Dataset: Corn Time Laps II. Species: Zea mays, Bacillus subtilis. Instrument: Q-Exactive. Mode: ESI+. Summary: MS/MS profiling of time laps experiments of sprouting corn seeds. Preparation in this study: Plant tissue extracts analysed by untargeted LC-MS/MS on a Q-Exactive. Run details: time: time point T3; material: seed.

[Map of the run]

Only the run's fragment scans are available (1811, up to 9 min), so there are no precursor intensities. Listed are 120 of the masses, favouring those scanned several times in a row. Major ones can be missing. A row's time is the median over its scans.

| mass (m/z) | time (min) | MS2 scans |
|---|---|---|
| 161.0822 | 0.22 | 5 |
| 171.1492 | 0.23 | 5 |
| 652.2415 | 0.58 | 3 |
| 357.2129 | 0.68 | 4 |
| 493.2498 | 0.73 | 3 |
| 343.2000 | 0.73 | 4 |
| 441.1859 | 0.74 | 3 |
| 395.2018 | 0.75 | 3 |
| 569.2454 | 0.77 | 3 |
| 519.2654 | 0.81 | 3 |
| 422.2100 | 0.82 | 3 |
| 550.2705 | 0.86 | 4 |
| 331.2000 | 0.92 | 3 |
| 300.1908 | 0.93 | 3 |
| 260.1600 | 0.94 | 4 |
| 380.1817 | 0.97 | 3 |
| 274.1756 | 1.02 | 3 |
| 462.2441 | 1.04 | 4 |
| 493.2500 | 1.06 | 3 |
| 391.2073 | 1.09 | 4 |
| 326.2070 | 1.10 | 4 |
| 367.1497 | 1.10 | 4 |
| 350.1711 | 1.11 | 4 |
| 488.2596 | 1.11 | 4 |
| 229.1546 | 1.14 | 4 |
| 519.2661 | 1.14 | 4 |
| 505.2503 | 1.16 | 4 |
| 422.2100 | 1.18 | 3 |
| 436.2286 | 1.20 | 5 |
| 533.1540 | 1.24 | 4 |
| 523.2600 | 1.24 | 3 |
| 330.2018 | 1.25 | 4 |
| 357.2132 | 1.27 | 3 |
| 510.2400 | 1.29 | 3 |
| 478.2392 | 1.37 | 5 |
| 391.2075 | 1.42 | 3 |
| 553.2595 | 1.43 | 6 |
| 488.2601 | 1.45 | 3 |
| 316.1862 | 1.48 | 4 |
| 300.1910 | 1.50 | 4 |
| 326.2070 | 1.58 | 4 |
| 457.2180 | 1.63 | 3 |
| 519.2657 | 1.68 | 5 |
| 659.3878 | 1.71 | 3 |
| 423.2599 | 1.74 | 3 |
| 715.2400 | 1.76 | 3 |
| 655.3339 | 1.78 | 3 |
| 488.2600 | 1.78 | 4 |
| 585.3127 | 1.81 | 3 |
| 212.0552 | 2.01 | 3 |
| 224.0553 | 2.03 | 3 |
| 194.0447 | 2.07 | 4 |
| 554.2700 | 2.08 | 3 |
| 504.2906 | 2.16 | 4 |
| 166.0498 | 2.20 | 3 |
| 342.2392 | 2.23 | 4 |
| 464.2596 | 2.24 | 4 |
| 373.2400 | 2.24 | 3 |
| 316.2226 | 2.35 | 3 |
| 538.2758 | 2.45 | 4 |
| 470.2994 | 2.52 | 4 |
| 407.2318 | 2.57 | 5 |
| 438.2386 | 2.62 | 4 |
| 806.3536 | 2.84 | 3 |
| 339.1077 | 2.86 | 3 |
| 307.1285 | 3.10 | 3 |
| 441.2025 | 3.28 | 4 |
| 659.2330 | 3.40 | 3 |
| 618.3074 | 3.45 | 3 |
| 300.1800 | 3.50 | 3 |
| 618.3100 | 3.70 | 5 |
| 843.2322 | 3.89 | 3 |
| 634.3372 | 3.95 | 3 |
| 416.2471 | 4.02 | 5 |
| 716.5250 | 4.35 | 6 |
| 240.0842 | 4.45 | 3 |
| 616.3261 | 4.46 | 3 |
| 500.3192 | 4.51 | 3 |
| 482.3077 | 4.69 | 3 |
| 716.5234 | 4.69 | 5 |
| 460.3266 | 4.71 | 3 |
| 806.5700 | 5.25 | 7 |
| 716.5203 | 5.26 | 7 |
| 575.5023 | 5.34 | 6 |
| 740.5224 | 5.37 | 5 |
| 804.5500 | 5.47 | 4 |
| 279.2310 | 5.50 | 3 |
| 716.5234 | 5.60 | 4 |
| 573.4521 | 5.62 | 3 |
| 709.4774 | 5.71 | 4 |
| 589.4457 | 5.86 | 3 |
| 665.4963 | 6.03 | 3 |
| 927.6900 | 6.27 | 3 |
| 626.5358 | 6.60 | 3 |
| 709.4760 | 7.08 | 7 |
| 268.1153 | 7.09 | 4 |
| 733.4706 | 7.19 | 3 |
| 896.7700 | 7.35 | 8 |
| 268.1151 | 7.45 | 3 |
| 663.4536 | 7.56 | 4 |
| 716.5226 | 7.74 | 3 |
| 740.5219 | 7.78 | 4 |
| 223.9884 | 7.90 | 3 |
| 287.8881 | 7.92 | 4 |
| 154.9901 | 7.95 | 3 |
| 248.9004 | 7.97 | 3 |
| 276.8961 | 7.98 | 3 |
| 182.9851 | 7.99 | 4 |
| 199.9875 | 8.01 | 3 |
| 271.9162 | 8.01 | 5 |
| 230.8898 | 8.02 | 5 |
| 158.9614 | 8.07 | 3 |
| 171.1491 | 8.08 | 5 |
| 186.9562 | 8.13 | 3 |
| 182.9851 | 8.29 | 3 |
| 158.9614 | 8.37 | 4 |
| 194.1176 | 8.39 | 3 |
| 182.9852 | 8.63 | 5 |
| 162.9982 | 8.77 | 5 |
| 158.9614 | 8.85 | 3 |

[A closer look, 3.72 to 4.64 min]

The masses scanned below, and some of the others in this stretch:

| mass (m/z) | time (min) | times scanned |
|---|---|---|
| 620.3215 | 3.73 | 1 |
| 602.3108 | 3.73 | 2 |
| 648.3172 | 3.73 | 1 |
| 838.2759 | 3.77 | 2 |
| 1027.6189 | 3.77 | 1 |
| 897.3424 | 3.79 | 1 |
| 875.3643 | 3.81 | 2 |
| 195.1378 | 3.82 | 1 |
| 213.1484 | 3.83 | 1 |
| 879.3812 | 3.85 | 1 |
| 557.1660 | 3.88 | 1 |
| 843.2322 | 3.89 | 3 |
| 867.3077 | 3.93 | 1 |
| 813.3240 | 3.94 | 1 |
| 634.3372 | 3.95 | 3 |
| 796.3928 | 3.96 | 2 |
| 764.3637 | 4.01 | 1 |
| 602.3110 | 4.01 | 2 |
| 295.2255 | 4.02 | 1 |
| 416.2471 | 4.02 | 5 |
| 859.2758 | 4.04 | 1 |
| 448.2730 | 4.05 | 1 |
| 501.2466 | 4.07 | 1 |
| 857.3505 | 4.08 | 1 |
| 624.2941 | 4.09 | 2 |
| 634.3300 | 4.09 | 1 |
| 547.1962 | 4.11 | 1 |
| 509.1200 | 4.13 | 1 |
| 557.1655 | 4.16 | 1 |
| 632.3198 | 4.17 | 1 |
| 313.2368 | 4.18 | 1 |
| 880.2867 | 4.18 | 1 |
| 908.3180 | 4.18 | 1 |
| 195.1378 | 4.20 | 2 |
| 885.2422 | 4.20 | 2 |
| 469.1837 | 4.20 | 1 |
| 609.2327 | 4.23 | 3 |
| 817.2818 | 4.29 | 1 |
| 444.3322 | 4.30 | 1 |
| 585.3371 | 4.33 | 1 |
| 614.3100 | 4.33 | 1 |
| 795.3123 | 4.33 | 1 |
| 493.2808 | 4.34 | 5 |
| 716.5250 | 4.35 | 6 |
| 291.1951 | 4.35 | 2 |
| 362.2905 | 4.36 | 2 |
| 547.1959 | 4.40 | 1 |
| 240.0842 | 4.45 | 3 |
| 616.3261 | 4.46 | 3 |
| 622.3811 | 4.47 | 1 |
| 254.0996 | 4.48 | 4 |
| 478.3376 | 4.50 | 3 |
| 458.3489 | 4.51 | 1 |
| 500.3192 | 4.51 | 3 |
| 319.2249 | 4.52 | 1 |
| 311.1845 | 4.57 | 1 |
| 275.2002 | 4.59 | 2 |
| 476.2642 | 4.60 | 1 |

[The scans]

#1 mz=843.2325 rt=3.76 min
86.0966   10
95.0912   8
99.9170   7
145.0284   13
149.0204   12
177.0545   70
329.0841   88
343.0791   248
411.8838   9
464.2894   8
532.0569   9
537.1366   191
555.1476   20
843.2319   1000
[M+Na]+ of C38H44O20: Smiglaside C (Not validated), COc1cc(C=CC(=O)OCC2OC(CO)(OC3OC(COC(C)=O)C(OC(C)=O)C(O)C3OC(C)=O)C(OC(=O)C=Cc3ccc(O)c(OC)c3)C2O)ccc1O, or an isomer much like it. Likely class: Carboxylic acids and derivatives.
Structure candidates for C38H44O20 [M+Na]+, most likely first:
Smiglaside C (Not validated), COc1cc(C=CC(=O)OCC2OC(CO)(OC3OC(COC(C)=O)C(OC(C)=O)C(O)C3OC(C)=O)C(OC(=O)C=Cc3ccc(O)c(OC)c3)C2O)ccc1O (0.42)
COc1cc(C=CC(=O)OCC2OC(COC(C)=O)(OC3OC(COC(C)=O)C(O)C(O)C3OC(C)=O)C(OC(=O)C=Cc3ccc(O)c(OC)c3)C2O)ccc1O (0.04)
other (0.54)
Annotated peaks:
145.0284 = C9H5O2+
149.0204 = C6H6NaO3+
177.0545 = C10H9O3+
329.0841 = C12H18NaO9+
343.0791 = C16H16NaO7+
843.2319 = C38H44NaO20+ precursor

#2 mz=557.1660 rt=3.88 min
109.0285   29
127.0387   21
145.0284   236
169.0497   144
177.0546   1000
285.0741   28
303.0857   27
The ion is C28H29O12+. Likely class: Cinnamic acids and derivatives.
Annotated peaks:
145.0284 = C9H5O2+
169.0497 = C8H9O4+
177.0546 = C10H9O3+

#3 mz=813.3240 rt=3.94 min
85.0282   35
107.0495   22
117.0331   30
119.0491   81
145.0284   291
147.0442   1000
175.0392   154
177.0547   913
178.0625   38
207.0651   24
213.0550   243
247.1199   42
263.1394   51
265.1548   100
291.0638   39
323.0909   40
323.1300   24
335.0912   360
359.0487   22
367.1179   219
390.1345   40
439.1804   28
Tentative composition C44H49N2O13+. This ion alone may not settle the call.
Annotated peaks:
119.0491 = C8H7O+
145.0284 = C9H5O2+
147.0442 = C9H7O2+
175.0392 = C10H7O3+
177.0547 = C10H9O3+
213.0550 = C13H9O3+
263.1394 = C14H19N2O3+
265.1548 = C14H21N2O3+
335.0912 = C20H15O5+
390.1345 = C23H20NO5+

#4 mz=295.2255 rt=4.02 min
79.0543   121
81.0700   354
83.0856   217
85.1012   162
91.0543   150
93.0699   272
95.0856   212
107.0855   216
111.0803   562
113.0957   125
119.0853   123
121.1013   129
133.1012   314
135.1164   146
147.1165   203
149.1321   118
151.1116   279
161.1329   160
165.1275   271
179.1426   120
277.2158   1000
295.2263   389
The ion is C18H31O3+. May be an in-source fragment.
Annotated peaks:
79.0543 = C6H7+
81.0700 = C6H9+
83.0856 = C6H11+
85.1012 = C6H13+
91.0543 = C7H7+
93.0699 = C7H9+
95.0856 = C7H11+
107.0855 = C8H11+ (loss of C10H20O3)
111.0803 = C7H11O+ (loss of C11H20O2)
113.0957 = C7H13O+ (loss of C11H18O2)
119.0853 = C9H11+ (loss of C9H20O3)
121.1013 = C9H13+ (loss of C9H18O3)
133.1012 = C10H13+ (loss of C8H18O3)
135.1164 = C10H15+ (loss of C8H16O3)
147.1165 = C11H15+ (loss of C7H16O3)
149.1321 = C11H17+ (loss of C7H14O3)
151.1116 = C10H15O+ (loss of C8H16O2)
161.1329 = C12H17+ (loss of C6H14O3)
165.1275 = C11H17O+ (loss of C7H14O2)
179.1426 = C12H19O+ (loss of C6H12O2)
277.2158 = C18H29O2+ (loss of H2O)
295.2263 = C18H31O3+ precursor

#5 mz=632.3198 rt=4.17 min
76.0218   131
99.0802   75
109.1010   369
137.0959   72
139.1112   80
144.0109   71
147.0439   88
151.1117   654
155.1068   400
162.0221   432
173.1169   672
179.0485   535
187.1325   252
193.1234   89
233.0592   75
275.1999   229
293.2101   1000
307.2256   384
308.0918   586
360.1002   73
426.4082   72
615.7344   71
Likely formula C29H49N3O10S ([M+H]+, ion C29H50N3O10S+). Likely class: Carboxylic acids and derivatives.
Annotated peaks:
76.0218 = C2H6NS+
99.0802 = C6H11O+
109.1010 = C8H13+
137.0959 = C9H13O+
139.1112 = C9H15O+
144.0109 = C5H6NO2S+
147.0439 = C9H7O2+
151.1117 = C10H15O+
155.1068 = C9H15O2+
162.0221 = C5H8NO3S+
173.1169 = C9H17O3+
187.1325 = C10H19O3+
275.1999 = C18H27O2+
293.2101 = C18H29O3+
307.2256 = C19H31O3+

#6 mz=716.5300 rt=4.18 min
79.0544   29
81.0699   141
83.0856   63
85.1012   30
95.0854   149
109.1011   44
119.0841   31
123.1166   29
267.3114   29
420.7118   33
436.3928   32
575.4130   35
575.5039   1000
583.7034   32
Tentative formulas, best first: C39H74NO10+, score 0.70. If C39H74NO10+: fragment formulas: 575.5039 C37H67O4+, 109.1011 C8H13+, 95.0854 C7H11+, 83.0856 C6H11+, 81.0699 C6H9+. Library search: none.

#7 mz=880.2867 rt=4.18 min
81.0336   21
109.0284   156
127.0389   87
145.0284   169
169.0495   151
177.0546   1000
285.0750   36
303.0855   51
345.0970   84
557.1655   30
[M+NH4]+ of C40H46O21; a weak lead is COc1cc(C=CC(=O)OCC2OC(COC(C)=O)(OC3OC(COC(C)=O)C(O)C(OC(C)=O)C3OC(C)=O)C(OC(=O)C=Cc3ccc(O)c(OC)c3)C2O)ccc1O or something close to it. Likely class: Carboxylic acids and derivatives.
Annotated peaks:
109.0284 = C6H5O2+
127.0389 = C6H7O3+
145.0284 = C9H5O2+
169.0495 = C8H9O4+
177.0546 = C10H9O3+
303.0855 = C16H15O6+
345.0970 = C18H17O7+

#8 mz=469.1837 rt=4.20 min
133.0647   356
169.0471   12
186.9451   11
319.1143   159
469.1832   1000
Tentative composition C24H30NaO8+.
Annotated peaks:
133.0647 = C9H9O+
319.1143 = C15H20NaO6+ (loss of C9H10O2)
469.1832 = C24H30NaO8+ precursor

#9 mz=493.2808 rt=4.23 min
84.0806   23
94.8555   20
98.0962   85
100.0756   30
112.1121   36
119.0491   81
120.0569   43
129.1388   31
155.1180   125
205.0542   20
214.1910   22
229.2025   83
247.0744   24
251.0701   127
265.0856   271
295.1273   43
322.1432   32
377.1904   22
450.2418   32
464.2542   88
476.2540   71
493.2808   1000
[M+H]+ of C28H36N4O4; a weak lead is O=C1C2c3cc(ccc3OC2c2ccc(O)cc2)C2CC(O)=NCCCN1CCCCNCCCN2 or something close to it. Likely class: 2-arylbenzofuran flavonoids.
Structure candidates for C28H36N4O4 [M+H]+, most likely first:
O=C1C2c3cc(ccc3OC2c2ccc(O)cc2)C2CC(O)=NCCCN1CCCCNCCCN2 (0.35)
O=C1CC2NCCCNCCCCN(CCCN1)C(=O)C=Cc1ccc(O)c(c1)Oc1ccc2cc1 (0.12)
O=C1CC2NCCCNCCCCN(CCCN1)C(=O)C1c3c(cccc32)OC1c1ccc(O)cc1 (0.11)
O=C1CC2NCCCCNCCCN(CCCN1)C(=O)C1c3cc2ccc3OC1c1ccc(O)cc1 (0.06)
other (0.36)
Annotated peaks:
84.0806 = C5H10N+
98.0962 = C6H12N+
100.0756 = C5H10NO+
112.1121 = C7H14N+
119.0491 = C8H7O+
120.0569 = C8H8O+•
129.1388 = C7H17N2+
155.1180 = C8H15N2O+
214.1910 = C11H24N3O+
229.2025 = C11H25N4O+
247.0744 = C17H11O2+
251.0701 = C16H11O3+
265.0856 = C17H13O3+
322.1432 = C20H20NO3+ (loss of C8H17N3O)
464.2542 = C27H34N3O4+ (loss of CH3N)
476.2540 = C28H34N3O4+ (loss of NH3)
493.2808 = C28H37N4O4+ precursor

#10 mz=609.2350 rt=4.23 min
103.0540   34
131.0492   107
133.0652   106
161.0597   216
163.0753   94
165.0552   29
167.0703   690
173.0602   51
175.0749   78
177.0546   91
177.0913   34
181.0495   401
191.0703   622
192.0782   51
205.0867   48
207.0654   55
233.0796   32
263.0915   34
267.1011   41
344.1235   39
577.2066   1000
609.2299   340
Tentative composition C33H37O11+.
Annotated peaks:
131.0492 = C9H7O+
133.0652 = C9H9O+
161.0597 = C10H9O2+
163.0753 = C10H11O2+
167.0703 = C9H11O3+
173.0602 = C11H9O2+
175.0749 = C11H11O2+
177.0546 = C10H9O3+
181.0495 = C9H9O4+
191.0703 = C11H11O3+
205.0867 = C12H13O3+
207.0654 = C11H11O4+
267.1011 = C17H15O3+
577.2066 = C32H33O10+ (loss of CH4O)
609.2299 = C33H37O11+ precursor

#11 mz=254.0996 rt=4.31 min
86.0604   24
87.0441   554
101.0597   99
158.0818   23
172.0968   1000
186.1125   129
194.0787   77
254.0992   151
[M+Na]+ of C10H17NO5; best candidate, uncertain: 2-[acetyl(2-acetyloxyethyl)amino]ethyl acetate, CC(=O)OCCN(CCOC(C)=O)C(C)=O. Likely class: Carboxylic acids and derivatives.
Structure candidates for C10H17NO5 [M+Na]+, most likely first:
2-[acetyl(2-acetyloxyethyl)amino]ethyl acetate, CC(=O)OCCN(CCOC(C)=O)C(C)=O (0.65)
other (0.35)
Annotated peaks:
87.0441 = C4H7O2+ (loss of C6H10NNaO3)
101.0597 = C5H9O2+ (loss of C5H8NNaO3)
172.0968 = C8H14NO3+ (loss of C2H3NaO2)
186.1125 = C9H16NO3+ (loss of CHNaO2)
194.0787 = C8H13NNaO3+ (loss of C2H4O2)
254.0992 = C10H17NNaO5+ precursor

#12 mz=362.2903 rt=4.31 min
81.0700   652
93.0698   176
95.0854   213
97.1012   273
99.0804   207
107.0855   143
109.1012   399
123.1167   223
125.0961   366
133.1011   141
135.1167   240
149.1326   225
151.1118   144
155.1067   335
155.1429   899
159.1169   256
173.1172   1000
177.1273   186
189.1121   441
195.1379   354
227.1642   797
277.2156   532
A weak lead: FA 19:1;O3, C19H36O5, [M+NH4]+.
Annotated peaks:
81.0700 = C6H9+
93.0698 = C7H9+
95.0854 = C7H11+
97.1012 = C7H13+
99.0804 = C6H11O+
107.0855 = C8H11+
109.1012 = C8H13+
123.1167 = C9H15+
125.0961 = C8H13O+
133.1011 = C10H13+
135.1167 = C10H15+
149.1326 = C11H17+
151.1118 = C10H15O+
155.1067 = C9H15O2+
155.1429 = C10H19O+
159.1169 = C12H15+
173.1172 = C9H17O3+ (loss of C10H23NO2)
177.1273 = C12H17O+
189.1121 = C9H17O4+ (loss of C10H23NO)
195.1379 = C12H19O2+
277.2156 = C18H29O2+

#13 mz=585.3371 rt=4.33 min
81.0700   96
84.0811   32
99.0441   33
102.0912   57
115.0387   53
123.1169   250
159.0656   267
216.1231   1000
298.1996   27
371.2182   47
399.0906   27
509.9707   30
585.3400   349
Tentative composition C29H49N2O10+.
Annotated peaks:
81.0700 = C6H9+
102.0912 = C5H12NO+
115.0387 = C5H7O3+
123.1169 = C9H15+
159.0656 = C7H11O4+
216.1231 = C10H18NO4+
371.2182 = C18H31N2O6+
585.3400 = C29H49N2O10+ precursor

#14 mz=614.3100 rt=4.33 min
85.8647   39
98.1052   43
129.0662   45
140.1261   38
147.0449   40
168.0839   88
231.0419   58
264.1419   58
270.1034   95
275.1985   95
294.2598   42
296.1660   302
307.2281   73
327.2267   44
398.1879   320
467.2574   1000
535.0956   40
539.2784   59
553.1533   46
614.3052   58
Likely formula C29H47N3O9S ([M+H]+, ion C29H48N3O9S+). Likely class: Carboxylic acids and derivatives. This ion alone may not settle the call.
Annotated peaks:
129.0662 = C5H9N2O2+
147.0449 = C9H7O2+
168.0839 = C9H14NS+
264.1419 = C15H22NOS+
270.1034 = C18H12N3+
296.1660 = C19H22NO2+
307.2281 = C19H31O3+
327.2267 = C17H31N2O4+
398.1879 = C19H30N2O5S+•
467.2574 = C24H39N2O5S+ (loss of C5H9NO4)
539.2784 = C27H43N2O7S+ (loss of C2H5NO2)
614.3052 = C29H48N3O9S+ precursor

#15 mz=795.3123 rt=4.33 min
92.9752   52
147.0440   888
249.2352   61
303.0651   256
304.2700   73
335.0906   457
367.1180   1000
Tentative composition C44H47N2O12+.
Annotated peaks:
147.0440 = C9H7O2+
303.0651 = C19H11O4+
335.0906 = C20H15O5+
367.1180 = C21H19O6+

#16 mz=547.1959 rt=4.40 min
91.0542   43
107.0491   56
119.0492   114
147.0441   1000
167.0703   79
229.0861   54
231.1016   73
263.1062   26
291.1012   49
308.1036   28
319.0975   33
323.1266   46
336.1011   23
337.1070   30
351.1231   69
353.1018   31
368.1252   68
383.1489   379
Likely formula C31H30O9 ([M+H]+, ion C31H31O9+).
Annotated peaks:
91.0542 = C7H7+
107.0491 = C7H7O+
119.0492 = C8H7O+
147.0441 = C9H7O2+
167.0703 = C9H11O3+
229.0861 = C14H13O3+
231.1016 = C14H15O3+
291.1012 = C19H15O3+
323.1266 = C20H19O4+
351.1231 = C21H19O5+ (loss of C10H12O4)
383.1489 = C22H23O6+ (loss of C9H8O3)

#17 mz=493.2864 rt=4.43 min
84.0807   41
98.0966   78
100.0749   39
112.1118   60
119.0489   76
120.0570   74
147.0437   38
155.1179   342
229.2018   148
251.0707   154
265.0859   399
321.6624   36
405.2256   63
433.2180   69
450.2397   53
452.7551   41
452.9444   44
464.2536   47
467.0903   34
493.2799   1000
Low-mass fragments fit 155.1179 C8H15N2O+, 112.1118 C7H14N+, 98.0966 C6H12N+, 84.0807 C5H10N+. Formula: undetermined. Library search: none.

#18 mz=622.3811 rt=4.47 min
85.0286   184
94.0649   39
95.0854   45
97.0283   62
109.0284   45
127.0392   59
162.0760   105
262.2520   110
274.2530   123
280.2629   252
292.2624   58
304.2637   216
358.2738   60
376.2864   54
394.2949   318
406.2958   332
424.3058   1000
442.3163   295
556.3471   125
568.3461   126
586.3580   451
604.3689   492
Likely formula C30H55NO12 ([M+H]+, ion C30H56NO12+).
Annotated peaks:
85.0286 = C4H5O2+
95.0854 = C7H11+
97.0283 = C5H5O2+
109.0284 = C6H5O2+
127.0392 = C6H7O3+
162.0760 = C6H12NO4+
262.2520 = C18H32N+
274.2530 = C19H32N+
280.2629 = C18H34NO+
292.2624 = C19H34NO+
304.2637 = C20H34NO+
394.2949 = C23H40NO4+
424.3058 = C24H42NO5+ (loss of C6H14O7)
442.3163 = C24H44NO6+ (loss of C6H12O6)
556.3471 = C29H50NO9+
568.3461 = C30H50NO9+ (loss of 3 H2O)
586.3580 = C30H52NO10+ (loss of 2 H2O)
604.3689 = C30H54NO11+ (loss of H2O)

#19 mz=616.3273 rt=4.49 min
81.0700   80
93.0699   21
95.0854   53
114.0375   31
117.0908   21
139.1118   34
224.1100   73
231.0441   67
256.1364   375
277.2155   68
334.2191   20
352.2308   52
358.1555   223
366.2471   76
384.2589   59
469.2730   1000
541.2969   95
Tentative composition C29H50N3O9S+. This scan alone may not settle the call.
Annotated peaks:
81.0700 = C6H9+
95.0854 = C7H11+
224.1100 = C12H18NOS+
256.1364 = C13H22NO2S+
277.2155 = C18H29O2+
352.2308 = C20H34NO2S+
358.1555 = C16H26N2O5S+•
384.2589 = C17H38NO8+
469.2730 = C24H41N2O5S+ (loss of C5H9NO4)
541.2969 = C27H45N2O7S+ (loss of C2H5NO2)

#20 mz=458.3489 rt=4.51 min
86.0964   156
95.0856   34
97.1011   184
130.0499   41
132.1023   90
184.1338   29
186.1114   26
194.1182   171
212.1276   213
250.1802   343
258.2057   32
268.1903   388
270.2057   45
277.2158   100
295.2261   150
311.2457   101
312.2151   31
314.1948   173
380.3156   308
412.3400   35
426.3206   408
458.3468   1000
Tentative formulas, best first: C25H48NO6+, score 0.73. The first would be C25H47NO6 as [M+H]+. If C25H48NO6+: peaks explained: 426.3206 C24H44NO5+, 412.3400 C24H46NO4+, 380.3156 C23H42NO3+, 314.1948 C16H28NO5+, 295.2261 C18H31O3+, 270.2057 C15H28NO3+, 268.1903 C15H26NO3+, 258.2057 C14H28NO3+, 250.1802 C15H24NO2+, 212.1276 C11H18NO3+, 194.1182 C11H16NO2+, 184.1338 C10H18NO2+, 132.1023 C6H14NO2+, 130.0499 C5H8NO3+, 97.1011 C7H13+, 95.0856 C7H11+, 86.0964 C5H12N+. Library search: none.

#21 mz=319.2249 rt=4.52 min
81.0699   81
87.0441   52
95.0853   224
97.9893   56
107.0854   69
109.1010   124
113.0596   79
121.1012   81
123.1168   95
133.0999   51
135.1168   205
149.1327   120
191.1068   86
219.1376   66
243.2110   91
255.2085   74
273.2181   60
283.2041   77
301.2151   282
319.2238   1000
Mass differences fit H2O to 301.2151, 2 H2O to 283.2041, CH2O2 + H2O to 255.2085. Tentative formulas, best first: C20H31O3+, score 0.90. If C20H31O3+: fragment formulas: 301.2151 C20H29O2+, 283.2041 C20H27O+, 243.2110 C18H27+, 219.1376 C14H19O2+, 191.1068 C12H15O2+, 149.1327 C11H17+, 135.1168 C10H15+, 123.1168 C9H15+, 121.1012 C9H13+, 113.0596 C6H9O2+, 109.1010 C8H13+, 107.0854 C8H11+, 95.0853 C7H11+, 87.0441 C4H7O2+, 81.0699 C6H9+. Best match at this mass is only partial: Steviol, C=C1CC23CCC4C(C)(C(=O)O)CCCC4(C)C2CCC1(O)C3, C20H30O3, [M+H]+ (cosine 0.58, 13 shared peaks). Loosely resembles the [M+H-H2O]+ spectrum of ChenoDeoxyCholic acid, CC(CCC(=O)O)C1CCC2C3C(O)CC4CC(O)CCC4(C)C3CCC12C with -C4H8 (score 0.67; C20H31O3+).

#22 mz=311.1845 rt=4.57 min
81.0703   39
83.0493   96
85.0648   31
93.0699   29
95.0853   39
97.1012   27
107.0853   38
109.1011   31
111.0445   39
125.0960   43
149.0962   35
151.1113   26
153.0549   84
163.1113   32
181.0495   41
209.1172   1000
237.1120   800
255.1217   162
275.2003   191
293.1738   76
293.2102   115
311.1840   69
Likely formula C17H26O5 ([M+H]+, ion C17H27O5+).
Annotated peaks:
83.0493 = C5H7O+
125.0960 = C8H13O+ (loss of C9H14O4)
153.0549 = C8H9O3+ (loss of C9H18O2)
181.0495 = C9H9O4+ (loss of C8H18O)
209.1172 = C12H17O3+ (loss of C5H10O2)
237.1120 = C13H17O4+ (loss of C4H10O)
255.1217 = C13H19O5+ (loss of C4H8)
293.1738 = C17H25O4+ (loss of H2O)
311.1840 = C17H27O5+ precursor

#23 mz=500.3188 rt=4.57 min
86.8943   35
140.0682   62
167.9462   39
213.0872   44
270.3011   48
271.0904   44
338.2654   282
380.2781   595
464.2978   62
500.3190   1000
Likely formula C24H47NO8 ([M+Na]+, ion C24H47NNaO8+). This ion alone may not settle the call.
Annotated peaks:
140.0682 = C5H11NNaO2+
338.2654 = C18H37NNaO3+ (loss of C6H10O5)
500.3190 = C24H47NNaO8+ precursor

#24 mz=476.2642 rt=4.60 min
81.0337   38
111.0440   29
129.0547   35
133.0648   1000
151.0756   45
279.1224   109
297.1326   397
Tentative composition C26H38NO7+.
Annotated peaks:
133.0648 = C9H9O+
151.0756 = C9H11O2+
279.1224 = C15H19O5+ (loss of C11H19NO2)
297.1326 = C15H21O6+ (loss of C11H17NO)

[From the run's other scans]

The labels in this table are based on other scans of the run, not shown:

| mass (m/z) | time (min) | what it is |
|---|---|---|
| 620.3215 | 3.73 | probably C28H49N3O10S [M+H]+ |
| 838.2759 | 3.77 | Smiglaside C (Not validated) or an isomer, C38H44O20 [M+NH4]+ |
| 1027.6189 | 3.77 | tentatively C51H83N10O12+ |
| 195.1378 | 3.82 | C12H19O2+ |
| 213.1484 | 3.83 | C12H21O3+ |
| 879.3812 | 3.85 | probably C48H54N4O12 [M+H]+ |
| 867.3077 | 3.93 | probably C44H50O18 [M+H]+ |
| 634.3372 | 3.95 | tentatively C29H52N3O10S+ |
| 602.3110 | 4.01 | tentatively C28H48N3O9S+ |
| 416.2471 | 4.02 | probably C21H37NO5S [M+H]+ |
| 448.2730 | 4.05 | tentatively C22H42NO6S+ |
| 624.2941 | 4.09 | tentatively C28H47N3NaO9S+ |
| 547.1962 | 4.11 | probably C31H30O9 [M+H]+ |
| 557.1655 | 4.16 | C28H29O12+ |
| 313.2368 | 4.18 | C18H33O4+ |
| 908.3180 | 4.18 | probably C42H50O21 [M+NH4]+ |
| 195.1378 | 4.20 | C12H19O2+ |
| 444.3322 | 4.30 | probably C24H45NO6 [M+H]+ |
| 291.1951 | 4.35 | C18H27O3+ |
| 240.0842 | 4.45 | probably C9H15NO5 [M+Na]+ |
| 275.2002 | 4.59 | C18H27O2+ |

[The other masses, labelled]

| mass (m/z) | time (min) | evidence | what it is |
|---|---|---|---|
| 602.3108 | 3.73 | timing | probably [M+H-H2O]+ of the molecule that gives 620.3215 (C28H49N3O10S) |
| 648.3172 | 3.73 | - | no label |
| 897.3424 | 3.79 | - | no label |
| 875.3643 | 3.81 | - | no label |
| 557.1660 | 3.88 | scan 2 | C28H29O12+ |
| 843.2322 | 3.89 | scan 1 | Smiglaside C (Not validated) or an isomer, C38H44O20 [M+Na]+ |
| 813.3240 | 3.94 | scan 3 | tentatively C44H49N2O13+ |
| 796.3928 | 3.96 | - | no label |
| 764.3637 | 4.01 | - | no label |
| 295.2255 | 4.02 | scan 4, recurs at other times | C18H31O3+ (perhaps background, or a peak's tail) |
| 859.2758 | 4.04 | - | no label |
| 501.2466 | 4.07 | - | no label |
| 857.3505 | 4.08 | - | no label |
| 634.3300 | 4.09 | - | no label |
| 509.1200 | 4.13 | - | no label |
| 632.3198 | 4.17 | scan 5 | probably C29H49N3O10S [M+H]+ |
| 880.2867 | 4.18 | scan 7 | tentatively COc1cc(C=CC(=O)OCC2OC(COC(C)=O)(OC3OC(COC(C)=O)C(O)C(OC(C)=O)C3OC(C)=O)C(OC(=O)C=Cc3ccc(O)c(OC)c3)C2O)ccc1O or an isomer, C40H46O21 [M+NH4]+ |
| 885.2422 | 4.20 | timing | probably [M+Na]+ of the molecule that gives 880.2867 (C40H46O21) |
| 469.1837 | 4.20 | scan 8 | tentatively C24H30NaO8+ |
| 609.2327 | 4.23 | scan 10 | tentatively C33H37O11+ |
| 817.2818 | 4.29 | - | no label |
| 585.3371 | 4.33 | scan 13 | tentatively C29H49N2O10+ |
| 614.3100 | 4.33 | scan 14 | probably C29H47N3O9S [M+H]+ |
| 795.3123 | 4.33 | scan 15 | tentatively C44H47N2O12+ |
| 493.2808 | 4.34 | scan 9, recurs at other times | tentatively O=C1C2c3cc(ccc3OC2c2ccc(O)cc2)C2CC(O)=NCCCN1CCCCNCCCN2 or an isomer, C28H36N4O4 [M+H]+ (perhaps background, or a peak's tail) |
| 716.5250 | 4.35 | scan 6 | no label |
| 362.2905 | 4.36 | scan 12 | tentatively FA 19:1;O3, C19H36O5 [M+NH4]+ |
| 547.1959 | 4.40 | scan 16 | probably C31H30O9 [M+H]+ |
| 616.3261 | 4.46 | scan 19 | tentatively C29H50N3O9S+ |
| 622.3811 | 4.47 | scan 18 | probably C30H55NO12 [M+H]+ |
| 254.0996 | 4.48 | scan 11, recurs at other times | tentatively 2-[acetyl(2-acetyloxyethyl)amino]ethyl acetate, C10H17NO5 [M+Na]+, usually a lab contaminant (perhaps background, or a peak's tail) |
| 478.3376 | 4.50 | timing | probably [M+H]+ of the molecule that gives 500.3192 (C24H47NO8) |
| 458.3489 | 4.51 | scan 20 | no label |
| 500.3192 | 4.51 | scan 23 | probably C24H47NO8 [M+Na]+ |
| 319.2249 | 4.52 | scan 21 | no label |
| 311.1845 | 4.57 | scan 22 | probably C17H26O5 [M+H]+ |
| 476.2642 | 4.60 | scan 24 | tentatively C26H38NO7+ |

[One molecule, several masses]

- At 3.73 min, 2 masses probably come from one molecule, C28H49N3O10S: 620.3215 [M+H]+ and 602.3108 [M+H-H2O]+.
- At 4.18 min, 2 masses probably come from one molecule, tentatively COc1cc(C=CC(=O)OCC2OC(COC(C)=O)(OC3OC(COC(C)=O)C(O)C(OC(C)=O)C3OC(C)=O)C(OC(=O)C=Cc3ccc(O)c(OC)c3)C2O)ccc1O or an isomer (C40H46O21): 880.2867 [M+NH4]+ and 885.2422 [M+Na]+.
- At 4.51 min, 2 masses probably come from one molecule, C24H47NO8: 500.3192 [M+Na]+ and 478.3376 [M+H]+.